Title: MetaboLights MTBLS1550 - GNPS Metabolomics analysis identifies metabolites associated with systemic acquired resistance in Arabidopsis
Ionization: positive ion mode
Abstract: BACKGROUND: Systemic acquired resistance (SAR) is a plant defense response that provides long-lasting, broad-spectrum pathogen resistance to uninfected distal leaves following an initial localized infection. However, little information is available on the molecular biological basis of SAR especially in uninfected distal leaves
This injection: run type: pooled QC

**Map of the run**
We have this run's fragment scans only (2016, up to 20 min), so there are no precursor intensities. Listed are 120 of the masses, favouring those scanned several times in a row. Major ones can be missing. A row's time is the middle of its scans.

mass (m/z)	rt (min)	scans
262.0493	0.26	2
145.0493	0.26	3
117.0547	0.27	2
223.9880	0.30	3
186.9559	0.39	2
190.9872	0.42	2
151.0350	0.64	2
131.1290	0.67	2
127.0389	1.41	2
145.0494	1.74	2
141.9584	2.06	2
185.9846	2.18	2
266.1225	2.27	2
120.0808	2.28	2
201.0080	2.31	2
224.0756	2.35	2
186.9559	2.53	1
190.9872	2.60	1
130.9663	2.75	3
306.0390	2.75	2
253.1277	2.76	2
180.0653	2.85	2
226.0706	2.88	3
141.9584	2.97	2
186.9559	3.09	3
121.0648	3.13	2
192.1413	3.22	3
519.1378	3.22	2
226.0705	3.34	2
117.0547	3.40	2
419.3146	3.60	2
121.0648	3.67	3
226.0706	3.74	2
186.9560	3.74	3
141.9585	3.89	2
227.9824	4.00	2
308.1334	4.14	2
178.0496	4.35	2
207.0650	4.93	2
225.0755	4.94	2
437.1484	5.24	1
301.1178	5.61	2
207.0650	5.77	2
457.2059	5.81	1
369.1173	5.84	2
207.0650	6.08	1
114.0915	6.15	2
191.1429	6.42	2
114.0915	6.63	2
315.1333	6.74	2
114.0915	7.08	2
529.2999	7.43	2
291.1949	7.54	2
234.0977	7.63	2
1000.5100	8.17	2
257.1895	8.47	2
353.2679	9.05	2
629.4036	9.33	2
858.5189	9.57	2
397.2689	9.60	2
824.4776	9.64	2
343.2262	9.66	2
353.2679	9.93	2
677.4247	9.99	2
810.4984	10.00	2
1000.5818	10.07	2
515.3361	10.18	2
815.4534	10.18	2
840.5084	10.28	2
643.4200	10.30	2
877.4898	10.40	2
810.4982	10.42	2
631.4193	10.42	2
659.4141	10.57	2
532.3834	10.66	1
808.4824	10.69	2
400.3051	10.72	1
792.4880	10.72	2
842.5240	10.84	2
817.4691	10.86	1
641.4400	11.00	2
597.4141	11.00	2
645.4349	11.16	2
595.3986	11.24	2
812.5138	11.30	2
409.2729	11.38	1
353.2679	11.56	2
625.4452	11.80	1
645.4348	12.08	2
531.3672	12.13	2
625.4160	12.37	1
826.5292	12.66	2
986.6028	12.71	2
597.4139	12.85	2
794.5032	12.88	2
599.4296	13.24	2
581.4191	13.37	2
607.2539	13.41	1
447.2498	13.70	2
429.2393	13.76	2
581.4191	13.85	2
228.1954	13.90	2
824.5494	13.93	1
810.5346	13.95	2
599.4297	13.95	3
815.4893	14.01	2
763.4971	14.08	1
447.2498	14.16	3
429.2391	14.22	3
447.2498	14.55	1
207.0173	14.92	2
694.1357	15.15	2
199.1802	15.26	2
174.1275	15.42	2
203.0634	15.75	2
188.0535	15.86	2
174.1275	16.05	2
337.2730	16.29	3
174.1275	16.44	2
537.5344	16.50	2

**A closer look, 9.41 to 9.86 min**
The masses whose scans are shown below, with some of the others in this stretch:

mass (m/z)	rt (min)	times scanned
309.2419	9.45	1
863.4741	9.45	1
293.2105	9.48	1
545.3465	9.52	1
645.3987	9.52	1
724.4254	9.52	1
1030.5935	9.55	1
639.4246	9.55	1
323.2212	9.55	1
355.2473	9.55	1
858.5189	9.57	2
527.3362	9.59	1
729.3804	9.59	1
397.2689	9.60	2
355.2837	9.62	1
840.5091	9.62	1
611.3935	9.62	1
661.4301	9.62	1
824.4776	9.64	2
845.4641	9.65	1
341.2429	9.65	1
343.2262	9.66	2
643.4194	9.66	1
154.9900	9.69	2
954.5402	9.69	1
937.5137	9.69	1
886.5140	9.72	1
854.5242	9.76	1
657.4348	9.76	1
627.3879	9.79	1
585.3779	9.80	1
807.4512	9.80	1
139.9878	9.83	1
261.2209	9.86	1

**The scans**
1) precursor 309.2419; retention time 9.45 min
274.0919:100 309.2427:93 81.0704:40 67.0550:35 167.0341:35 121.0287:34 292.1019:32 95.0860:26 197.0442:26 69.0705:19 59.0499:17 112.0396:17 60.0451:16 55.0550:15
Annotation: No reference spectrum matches. Formula: undetermined. Small ions: 95.0860 C7H11+, 81.0704 C6H9+, 69.0705 C5H9+.

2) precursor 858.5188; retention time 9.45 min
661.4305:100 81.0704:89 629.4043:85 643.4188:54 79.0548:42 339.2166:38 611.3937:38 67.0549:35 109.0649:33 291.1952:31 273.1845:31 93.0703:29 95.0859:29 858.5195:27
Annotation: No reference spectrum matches. Formula: undetermined. Small ions: 109.0649 C7H9O+, 95.0859 C7H11+, 93.0703 C7H9+, 81.0704 C6H9+, 79.0548 C6H7+.

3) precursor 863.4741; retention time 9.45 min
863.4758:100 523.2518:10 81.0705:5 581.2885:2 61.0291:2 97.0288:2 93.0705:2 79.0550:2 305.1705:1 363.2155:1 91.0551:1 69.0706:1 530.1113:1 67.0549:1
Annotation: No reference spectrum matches. Formula: undetermined. Small ions: 97.0288 C5H5O2+, 93.0705 C7H9+.

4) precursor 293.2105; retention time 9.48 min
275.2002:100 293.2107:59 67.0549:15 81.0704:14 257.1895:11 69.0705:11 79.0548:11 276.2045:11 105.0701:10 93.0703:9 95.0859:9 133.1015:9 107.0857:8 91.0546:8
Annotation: C18H29O3+; most likely C18H28O3 as [M+H]+. No structure assigned. (p = 0.81).
Annotated peaks:
- 293.2107 C18H29O3+ (precursor)
- 275.2002 C18H27O2+
- 257.1895 C18H25O+
- 133.1015 C10H13+
- 107.0857 C8H11+
- 105.0701 C8H9+
- 95.0859 C7H11+
- 93.0703 C7H9+
- 91.0546 C7H7+
- 81.0704 C6H9+
- 79.0548 C6H7+
- 69.0705 C5H9+
- 67.0549 C5H7+

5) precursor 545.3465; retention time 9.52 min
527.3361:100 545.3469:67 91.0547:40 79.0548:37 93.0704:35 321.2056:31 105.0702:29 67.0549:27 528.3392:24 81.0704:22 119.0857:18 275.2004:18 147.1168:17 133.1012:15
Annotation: Composition C32H49O7+; not identified further. (p = 0.91).
Annotated peaks:
- 545.3469 C32H49O7+ (precursor)
- 527.3361 C32H47O6+
- 321.2056 C19H29O4+
- 275.2004 C18H27O2+
- 147.1168 C11H15+
- 133.1012 C10H13+
- 119.0857 C9H11+
- 105.0702 C8H9+
- 93.0704 C7H9+
- 91.0547 C7H7+
- 81.0704 C6H9+
- 79.0548 C6H7+
- 67.0549 C5H7+

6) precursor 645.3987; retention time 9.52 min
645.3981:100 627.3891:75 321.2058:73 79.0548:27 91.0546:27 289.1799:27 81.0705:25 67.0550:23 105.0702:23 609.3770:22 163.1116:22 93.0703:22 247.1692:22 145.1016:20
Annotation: Ion formula probably C37H57O9+. (p = 0.70).
Annotated peaks:
- 645.3981 C37H57O9+ (precursor)
- 627.3891 C37H55O8+
- 321.2058 C19H29O4+
- 289.1799 C18H25O3+
- 247.1692 C16H23O2+
- 163.1116 C11H15O+
- 145.1016 C11H13+
- 105.0702 C8H9+
- 93.0703 C7H9+
- 91.0546 C7H7+
- 81.0705 C6H9+
- 79.0548 C6H7+
- 67.0550 C5H7+

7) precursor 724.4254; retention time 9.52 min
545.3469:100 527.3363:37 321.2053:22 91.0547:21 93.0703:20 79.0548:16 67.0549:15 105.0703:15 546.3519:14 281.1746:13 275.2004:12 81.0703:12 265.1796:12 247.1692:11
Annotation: C38H62NO12+; most likely C38H58O12 as [M+NH4]+. No structure assigned. (p = 0.91).
Annotated peaks:
- 545.3469 C32H49O7+
- 527.3363 C32H47O6+
- 281.1746 C16H25O4+
- 275.2004 C18H27O2+
- 265.1796 C16H25O3+
- 247.1692 C16H23O2+
- 105.0703 C8H9+
- 93.0703 C7H9+
- 91.0547 C7H7+
- 81.0703 C6H9+
- 79.0548 C6H7+
- 67.0549 C5H7+

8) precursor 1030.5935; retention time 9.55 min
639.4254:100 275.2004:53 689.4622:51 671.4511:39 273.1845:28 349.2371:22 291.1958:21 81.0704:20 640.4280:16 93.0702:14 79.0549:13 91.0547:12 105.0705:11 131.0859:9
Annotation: C52H88NO19+; most likely C52H84O19 as [M+NH4]+. No structure assigned. (p = 0.87).
Annotated peaks:
- 689.4622 C40H65O9+
- 671.4511 C40H63O8+
- 639.4254 C39H59O7+
- 349.2371 C21H33O4+
- 291.1958 C18H27O3+
- 275.2004 C18H27O2+
- 273.1845 C18H25O2+
- 131.0859 C10H11+
- 105.0705 C8H9+
- 93.0702 C7H9+
- 91.0547 C7H7+
- 81.0704 C6H9+
- 79.0549 C6H7+

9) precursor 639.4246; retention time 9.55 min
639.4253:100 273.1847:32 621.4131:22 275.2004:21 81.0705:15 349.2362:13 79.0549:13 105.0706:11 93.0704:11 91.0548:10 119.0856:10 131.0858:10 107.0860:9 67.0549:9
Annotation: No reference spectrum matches. Formula: undetermined. Small ions: 131.0858 C10H11+, 119.0856 C9H11+, 107.0860 C8H11+, 93.0704 C7H9+, 91.0548 C7H7+, 81.0705 C6H9+, 79.0549 C6H7+. Commonly read as 91.0548 (benzyl or tropylium), though other structures fit.

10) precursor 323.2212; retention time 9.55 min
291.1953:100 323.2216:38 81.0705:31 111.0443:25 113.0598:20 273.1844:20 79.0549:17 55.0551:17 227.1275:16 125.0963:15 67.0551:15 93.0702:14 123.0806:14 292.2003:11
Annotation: Composition C19H31O4+; not identified further. (p = 1.00).
Annotated peaks:
- 323.2216 C19H31O4+ (precursor)
- 291.1953 C18H27O3+
- 273.1844 C18H25O2+
- 227.1275 C12H19O4+
- 125.0963 C8H13O+
- 123.0806 C8H11O+
- 113.0598 C6H9O2+
- 111.0443 C6H7O2+
- 93.0702 C7H9+
- 81.0705 C6H9+
- 79.0549 C6H7+
- 67.0551 C5H7+
- 55.0551 C4H7+

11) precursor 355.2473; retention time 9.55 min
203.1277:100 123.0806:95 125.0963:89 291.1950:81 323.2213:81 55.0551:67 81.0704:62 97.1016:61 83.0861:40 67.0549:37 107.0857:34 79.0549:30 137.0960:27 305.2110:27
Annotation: C20H35O5+; most likely C20H34O5 as [M+H]+. No structure assigned. (p = 0.90).
Annotated peaks:
- 323.2213 C19H31O4+
- 305.2110 C19H29O3+
- 291.1950 C18H27O3+
- 203.1277 C10H19O4+
- 137.0960 C9H13O+
- 125.0963 C8H13O+
- 123.0806 C8H11O+
- 107.0857 C8H11+
- 97.1016 C7H13+
- 83.0861 C6H11+
- 81.0704 C6H9+
- 79.0549 C6H7+
- 67.0549 C5H7+
- 55.0551 C4H7+

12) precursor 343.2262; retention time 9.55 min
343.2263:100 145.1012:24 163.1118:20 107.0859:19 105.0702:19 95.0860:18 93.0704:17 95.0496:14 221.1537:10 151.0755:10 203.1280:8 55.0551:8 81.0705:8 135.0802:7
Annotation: Composition C22H31O3+; not identified further. (p = 1.00).
Annotated peaks:
- 343.2263 C22H31O3+ (precursor)
- 221.1537 C14H21O2+
- 163.1118 C11H15O+
- 151.0755 C9H11O2+
- 145.1012 C11H13+
- 135.0802 C9H11O+
- 107.0859 C8H11+
- 105.0702 C8H9+
- 95.0860 C7H11+
- 95.0496 C6H7O+
- 93.0704 C7H9+
- 81.0705 C6H9+
- 55.0551 C4H7+

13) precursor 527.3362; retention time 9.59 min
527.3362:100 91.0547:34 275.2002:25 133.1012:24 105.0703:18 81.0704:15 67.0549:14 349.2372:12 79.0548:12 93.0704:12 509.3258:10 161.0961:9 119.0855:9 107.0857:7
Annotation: Ion formula probably C32H47O6+. (p = 0.59).
Annotated peaks:
- 527.3362 C32H47O6+ (precursor)
- 509.3258 C32H45O5+
- 349.2372 C21H33O4+
- 275.2002 C18H27O2+
- 161.0961 C11H13O+
- 133.1012 C10H13+
- 119.0855 C9H11+
- 107.0857 C8H11+
- 105.0703 C8H9+
- 93.0704 C7H9+
- 91.0547 C7H7+
- 81.0704 C6H9+
- 79.0548 C6H7+
- 67.0549 C5H7+

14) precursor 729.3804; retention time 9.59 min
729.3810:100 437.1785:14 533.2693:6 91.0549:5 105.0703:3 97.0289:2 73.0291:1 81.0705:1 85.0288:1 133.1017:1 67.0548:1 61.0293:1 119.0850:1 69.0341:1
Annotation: Appears at about the same time as scan 7, and together they fit one molecule, C38H58O12, as [M+NH4]+ there and [M+Na]+ here. The ion is then C38H58NaO12+.
Annotated peaks:
- 729.3810 C38H58NaO12+ (precursor)
- 437.1785 C20H30NaO9+
- 133.1017 C10H13+
- 119.0850 C9H11+
- 105.0703 C8H9+
- 97.0289 C5H5O2+
- 91.0549 C7H7+
- 85.0288 C4H5O2+
- 81.0705 C6H9+
- 73.0291 C3H5O2+
- 69.0341 C4H5O+
- 67.0548 C5H7+
- 61.0293 C2H5O2+

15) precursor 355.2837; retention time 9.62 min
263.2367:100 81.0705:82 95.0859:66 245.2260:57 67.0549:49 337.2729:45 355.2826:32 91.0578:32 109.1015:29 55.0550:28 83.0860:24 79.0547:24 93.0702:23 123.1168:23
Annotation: Level 3: C21H38O4 | [M+H]+ | MG 18:2 or isomer.
Annotated peaks:
- 355.2826 C21H39O4+ (precursor)
- 263.2367 C18H31O+
- 245.2260 C18H29+
- 123.1168 C9H15+
- 109.1015 C8H13+
- 95.0859 C7H11+
- 93.0702 C7H9+
- 83.0860 C6H11+
- 81.0705 C6H9+
- 79.0547 C6H7+

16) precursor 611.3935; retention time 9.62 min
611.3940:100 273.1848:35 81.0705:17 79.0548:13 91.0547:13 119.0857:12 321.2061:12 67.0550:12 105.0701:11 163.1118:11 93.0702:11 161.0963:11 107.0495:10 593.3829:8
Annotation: Ion formula probably C37H55O7+. (p = 0.54).
Annotated peaks:
- 611.3940 C37H55O7+ (precursor)
- 593.3829 C37H53O6+
- 321.2061 C19H29O4+
- 273.1848 C18H25O2+
- 163.1118 C11H15O+
- 161.0963 C11H13O+
- 119.0857 C9H11+
- 107.0495 C7H7O+
- 105.0701 C8H9+
- 93.0702 C7H9+
- 91.0547 C7H7+
- 81.0705 C6H9+
- 79.0548 C6H7+
- 67.0550 C5H7+

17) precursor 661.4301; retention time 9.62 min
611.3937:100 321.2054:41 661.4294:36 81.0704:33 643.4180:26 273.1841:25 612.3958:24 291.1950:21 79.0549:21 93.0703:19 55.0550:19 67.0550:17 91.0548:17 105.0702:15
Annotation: Ion formula probably C38H61O9+. (p = 0.70).
Annotated peaks:
- 661.4294 C38H61O9+ (precursor)
- 611.3937 C37H55O7+
- 321.2054 C19H29O4+
- 291.1950 C18H27O3+
- 105.0702 C8H9+
- 93.0703 C7H9+
- 91.0548 C7H7+
- 81.0704 C6H9+
- 79.0549 C6H7+
- 67.0550 C5H7+
- 55.0550 C4H7+

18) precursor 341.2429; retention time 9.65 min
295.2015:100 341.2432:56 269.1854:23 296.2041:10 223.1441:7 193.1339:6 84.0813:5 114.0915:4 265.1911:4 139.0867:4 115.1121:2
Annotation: C18H33N2O4+; most likely C18H32N2O4 as [M+H]+. No structure assigned. (p = 0.87).
Annotated peaks:
- 341.2432 C18H33N2O4+ (precursor)
- 295.2015 C16H27N2O3+
- 269.1854 C14H25N2O3+
- 223.1441 C12H19N2O2+
- 193.1339 C11H17N2O+
- 114.0915 C6H12NO+
- 84.0813 C5H10N+

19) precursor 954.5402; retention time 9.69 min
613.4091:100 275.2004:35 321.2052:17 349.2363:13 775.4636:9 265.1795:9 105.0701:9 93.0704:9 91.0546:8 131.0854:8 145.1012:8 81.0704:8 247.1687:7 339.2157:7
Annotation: C49H80NO17+; most likely C49H76O17 as [M+NH4]+. No structure assigned. (p = 0.92).
Annotated peaks:
- 775.4636 C43H67O12+
- 613.4091 C37H57O7+
- 275.2004 C18H27O2+
- 265.1795 C16H25O3+
- 247.1687 C16H23O2+
- 145.1012 C11H13+
- 131.0854 C10H11+
- 105.0701 C8H9+
- 93.0704 C7H9+
- 91.0546 C7H7+
- 81.0704 C6H9+
Candidates for C49H76O17 [M+NH4]+, with the chance of each:
- arabidopside C, CCC=CCC1C(=O)C=CC1CCCCCCCC(=O)OCC(COC1OC(COC2OC(CO)C(O)C(O)C2O)C(O)C(O)C1O)OC(=O)CCCCCC1C=CC(=O)C1CC=CCC, p=0.44
- CCC=CCC1C(=O)C=CC1CCCCCCCC(=O)OC(COC(=O)CCCCCC1C=CC(=O)C1CC=CCC)COC1OC(COC2OC(CO)C(O)C(O)C2O)C(O)C(O)C1O, p=0.15
- something else, p=0.41

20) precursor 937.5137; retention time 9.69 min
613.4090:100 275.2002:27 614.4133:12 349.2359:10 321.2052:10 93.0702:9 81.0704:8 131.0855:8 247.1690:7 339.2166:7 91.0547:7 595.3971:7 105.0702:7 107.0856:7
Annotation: Elutes with scan 19, and the two masses fit one molecule, C49H76O17, as [M+NH4]+ there and [M+H]+ here. [M+H]+ of C49H76O17; a weak lead is arabidopside C, CCC=CCC1C(=O)C=CC1CCCCCCCC(=O)OCC(COC1OC(COC2OC(CO)C(O)C(O)C2O)C(O)C(O)C1O)OC(=O)CCCCCC1C=CC(=O)C1CC=CCC or something close to it. (p = 0.51).
Annotated peaks:
- 613.4090 C37H57O7+
- 339.2166 C19H31O5+
- 275.2002 C18H27O2+
- 247.1690 C16H23O2+
- 131.0855 C10H11+
- 107.0856 C8H11+
- 105.0702 C8H9+
- 93.0702 C7H9+
- 91.0547 C7H7+
- 81.0704 C6H9+
Candidates for C49H76O17 [M+H]+, with the chance of each:
- arabidopside C, CCC=CCC1C(=O)C=CC1CCCCCCCC(=O)OCC(COC1OC(COC2OC(CO)C(O)C(O)C2O)C(O)C(O)C1O)OC(=O)CCCCCC1C=CC(=O)C1CC=CCC, p=0.33
- CCC=CCC1C(=O)C=CC1CCCCCCCC(=O)OC(COC(=O)CCCCCC1C=CC(=O)C1CC=CCC)COC1OC(COC2OC(CO)C(O)C(O)C2O)C(O)C(O)C1O, p=0.10
- something else, p=0.57

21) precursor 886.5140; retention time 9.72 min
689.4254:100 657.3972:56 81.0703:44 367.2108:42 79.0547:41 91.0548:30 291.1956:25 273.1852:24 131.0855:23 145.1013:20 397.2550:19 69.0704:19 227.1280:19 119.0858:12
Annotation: Ion formula probably C45H76NO16+. (p = 0.70).
Annotated peaks:
- 689.4254 C39H61O10+
- 291.1956 C18H27O3+
- 273.1852 C18H25O2+
- 227.1280 C12H19O4+
- 145.1013 C11H13+
- 131.0855 C10H11+
- 119.0858 C9H11+
- 91.0548 C7H7+
- 81.0703 C6H9+
- 79.0547 C6H7+
- 69.0704 C5H9+

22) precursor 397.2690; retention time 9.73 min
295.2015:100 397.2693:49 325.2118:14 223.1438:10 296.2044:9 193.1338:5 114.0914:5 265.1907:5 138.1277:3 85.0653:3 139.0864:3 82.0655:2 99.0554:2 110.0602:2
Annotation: C21H37N2O5+; most likely C21H36N2O5 as [M+H]+. No structure assigned. (p = 0.76).
Annotated peaks:
- 397.2693 C21H37N2O5+ (precursor)
- 325.2118 C17H29N2O4+
- 295.2015 C16H27N2O3+
- 265.1907 C15H25N2O2+
- 223.1438 C12H19N2O2+
- 193.1338 C11H17N2O+
- 114.0914 C6H12NO+

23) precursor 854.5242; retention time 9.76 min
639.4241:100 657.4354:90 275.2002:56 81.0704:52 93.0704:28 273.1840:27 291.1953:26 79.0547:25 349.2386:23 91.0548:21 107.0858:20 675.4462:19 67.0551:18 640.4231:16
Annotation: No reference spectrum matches. Formula: undetermined. Small ions: 107.0858 C8H11+, 93.0704 C7H9+, 91.0548 C7H7+, 81.0704 C6H9+, 79.0547 C6H7+. Commonly read as 91.0548 (benzyl or tropylium), though other structures fit.

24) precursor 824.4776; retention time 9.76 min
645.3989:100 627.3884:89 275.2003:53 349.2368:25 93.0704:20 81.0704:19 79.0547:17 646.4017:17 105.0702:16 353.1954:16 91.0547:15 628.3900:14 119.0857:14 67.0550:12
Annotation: C43H70NO14+; most likely C43H66O14 as [M+NH4]+. No structure assigned. (p = 0.77).
Annotated peaks:
- 645.3989 C37H57O9+
- 627.3884 C37H55O8+
- 353.1954 C19H29O6+
- 349.2368 C21H33O4+
- 275.2003 C18H27O2+
- 119.0857 C9H11+
- 105.0702 C8H9+
- 93.0704 C7H9+
- 91.0547 C7H7+
- 81.0704 C6H9+
- 79.0547 C6H7+
- 67.0550 C5H7+

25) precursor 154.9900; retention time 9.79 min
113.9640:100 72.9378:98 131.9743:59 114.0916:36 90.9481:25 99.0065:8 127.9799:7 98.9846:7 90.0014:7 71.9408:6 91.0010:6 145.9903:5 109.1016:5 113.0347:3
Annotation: Reads as inorganic or metal-containing ion. (p = 0.80)

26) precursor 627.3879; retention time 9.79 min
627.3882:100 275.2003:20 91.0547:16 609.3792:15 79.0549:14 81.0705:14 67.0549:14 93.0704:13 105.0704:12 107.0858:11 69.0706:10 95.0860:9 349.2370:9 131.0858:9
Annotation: Composition C37H55O8+; not identified further. Another ion of the same compound would help confirm this. (p = 0.92).
Annotated peaks:
- 627.3882 C37H55O8+ (precursor)
- 609.3792 C37H53O7+
- 349.2370 C21H33O4+
- 275.2003 C18H27O2+
- 131.0858 C10H11+
- 107.0858 C8H11+
- 105.0704 C8H9+
- 95.0860 C7H11+
- 93.0704 C7H9+
- 91.0547 C7H7+
- 81.0705 C6H9+
- 79.0549 C6H7+
- 69.0706 C5H9+
- 67.0549 C5H7+

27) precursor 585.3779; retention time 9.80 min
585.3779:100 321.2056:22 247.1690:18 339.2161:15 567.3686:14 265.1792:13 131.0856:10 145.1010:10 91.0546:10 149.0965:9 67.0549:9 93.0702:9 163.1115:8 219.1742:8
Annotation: Composition C35H53O7+; not identified further. (p = 0.93).
Annotated peaks:
- 585.3779 C35H53O7+ (precursor)
- 567.3686 C35H51O6+
- 339.2161 C19H31O5+
- 321.2056 C19H29O4+
- 247.1690 C16H23O2+
- 219.1742 C15H23O+
- 163.1115 C11H15O+
- 149.0965 C10H13O+
- 145.1010 C11H13+
- 131.0856 C10H11+
- 93.0702 C7H9+
- 91.0546 C7H7+
- 67.0549 C5H7+

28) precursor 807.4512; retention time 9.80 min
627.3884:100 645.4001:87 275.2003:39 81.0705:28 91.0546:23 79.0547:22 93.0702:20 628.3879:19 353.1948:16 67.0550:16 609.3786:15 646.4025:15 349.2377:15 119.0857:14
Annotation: Ion formula probably C43H67O14+. (p = 0.53).
Annotated peaks:
- 645.4001 C37H57O9+
- 627.3884 C37H55O8+
- 609.3786 C37H53O7+
- 349.2377 C21H33O4+
- 275.2003 C18H27O2+
- 119.0857 C9H11+
- 93.0702 C7H9+
- 91.0546 C7H7+
- 81.0705 C6H9+
- 79.0547 C6H7+
- 67.0550 C5H7+

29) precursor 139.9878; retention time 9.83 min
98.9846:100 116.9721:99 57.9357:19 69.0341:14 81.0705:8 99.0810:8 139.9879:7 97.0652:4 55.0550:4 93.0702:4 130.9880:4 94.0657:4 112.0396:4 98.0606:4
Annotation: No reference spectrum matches. Formula: undetermined.

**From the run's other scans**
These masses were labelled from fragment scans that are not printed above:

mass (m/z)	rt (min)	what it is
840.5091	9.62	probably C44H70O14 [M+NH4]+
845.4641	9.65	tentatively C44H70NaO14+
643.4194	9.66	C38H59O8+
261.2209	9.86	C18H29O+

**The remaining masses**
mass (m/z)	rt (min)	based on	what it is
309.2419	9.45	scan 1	no label
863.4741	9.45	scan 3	no label
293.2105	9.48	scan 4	probably C18H28O3 [M+H]+
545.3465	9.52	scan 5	C32H49O7+
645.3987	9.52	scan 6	tentatively C37H57O9+
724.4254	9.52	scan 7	probably C38H58O12 [M+NH4]+
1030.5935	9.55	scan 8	probably C52H84O19 [M+NH4]+
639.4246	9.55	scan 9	no label
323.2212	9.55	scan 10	C19H31O4+
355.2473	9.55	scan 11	probably C20H34O5 [M+H]+
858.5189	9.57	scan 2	no label
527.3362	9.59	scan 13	tentatively C32H47O6+
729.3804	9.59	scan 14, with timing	probably [M+Na]+ of the molecule that gives 724.4254 (C38H58O12)
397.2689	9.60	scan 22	probably C21H36N2O5 [M+H]+
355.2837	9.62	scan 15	tentatively MG 18:2 or an isomer, C21H38O4 [M+H]+
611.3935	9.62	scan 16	tentatively C37H55O7+
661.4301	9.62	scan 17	tentatively C38H61O9+
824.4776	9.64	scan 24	probably C43H66O14 [M+NH4]+
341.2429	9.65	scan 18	probably C18H32N2O4 [M+H]+
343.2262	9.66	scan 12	C22H31O3+
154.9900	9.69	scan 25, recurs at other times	probably an inorganic or metal-containing ion (perhaps background, or a peak's tail)
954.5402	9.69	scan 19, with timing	probably [M+NH4]+ of the molecule that gives 937.5137 (tentatively arabidopside C or an isomer)
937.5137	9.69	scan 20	tentatively arabidopside C or an isomer, C49H76O17 [M+H]+
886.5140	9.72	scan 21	tentatively C45H76NO16+
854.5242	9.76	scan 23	no label
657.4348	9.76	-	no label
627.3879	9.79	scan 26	probably C37H55O8+
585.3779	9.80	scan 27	C35H53O7+
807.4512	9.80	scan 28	tentatively C43H67O14+
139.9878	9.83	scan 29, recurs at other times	no label (perhaps background, or a peak's tail)

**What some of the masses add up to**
- At 9.52 min, 2 masses probably come from one molecule, C38H58O12: 724.4254 [M+NH4]+ and 729.3804 [M+Na]+.
- At 9.69 min, 2 masses probably come from one molecule, tentatively arabidopside C or an isomer (C49H76O17): 937.5137 [M+H]+ and 954.5402 [M+NH4]+.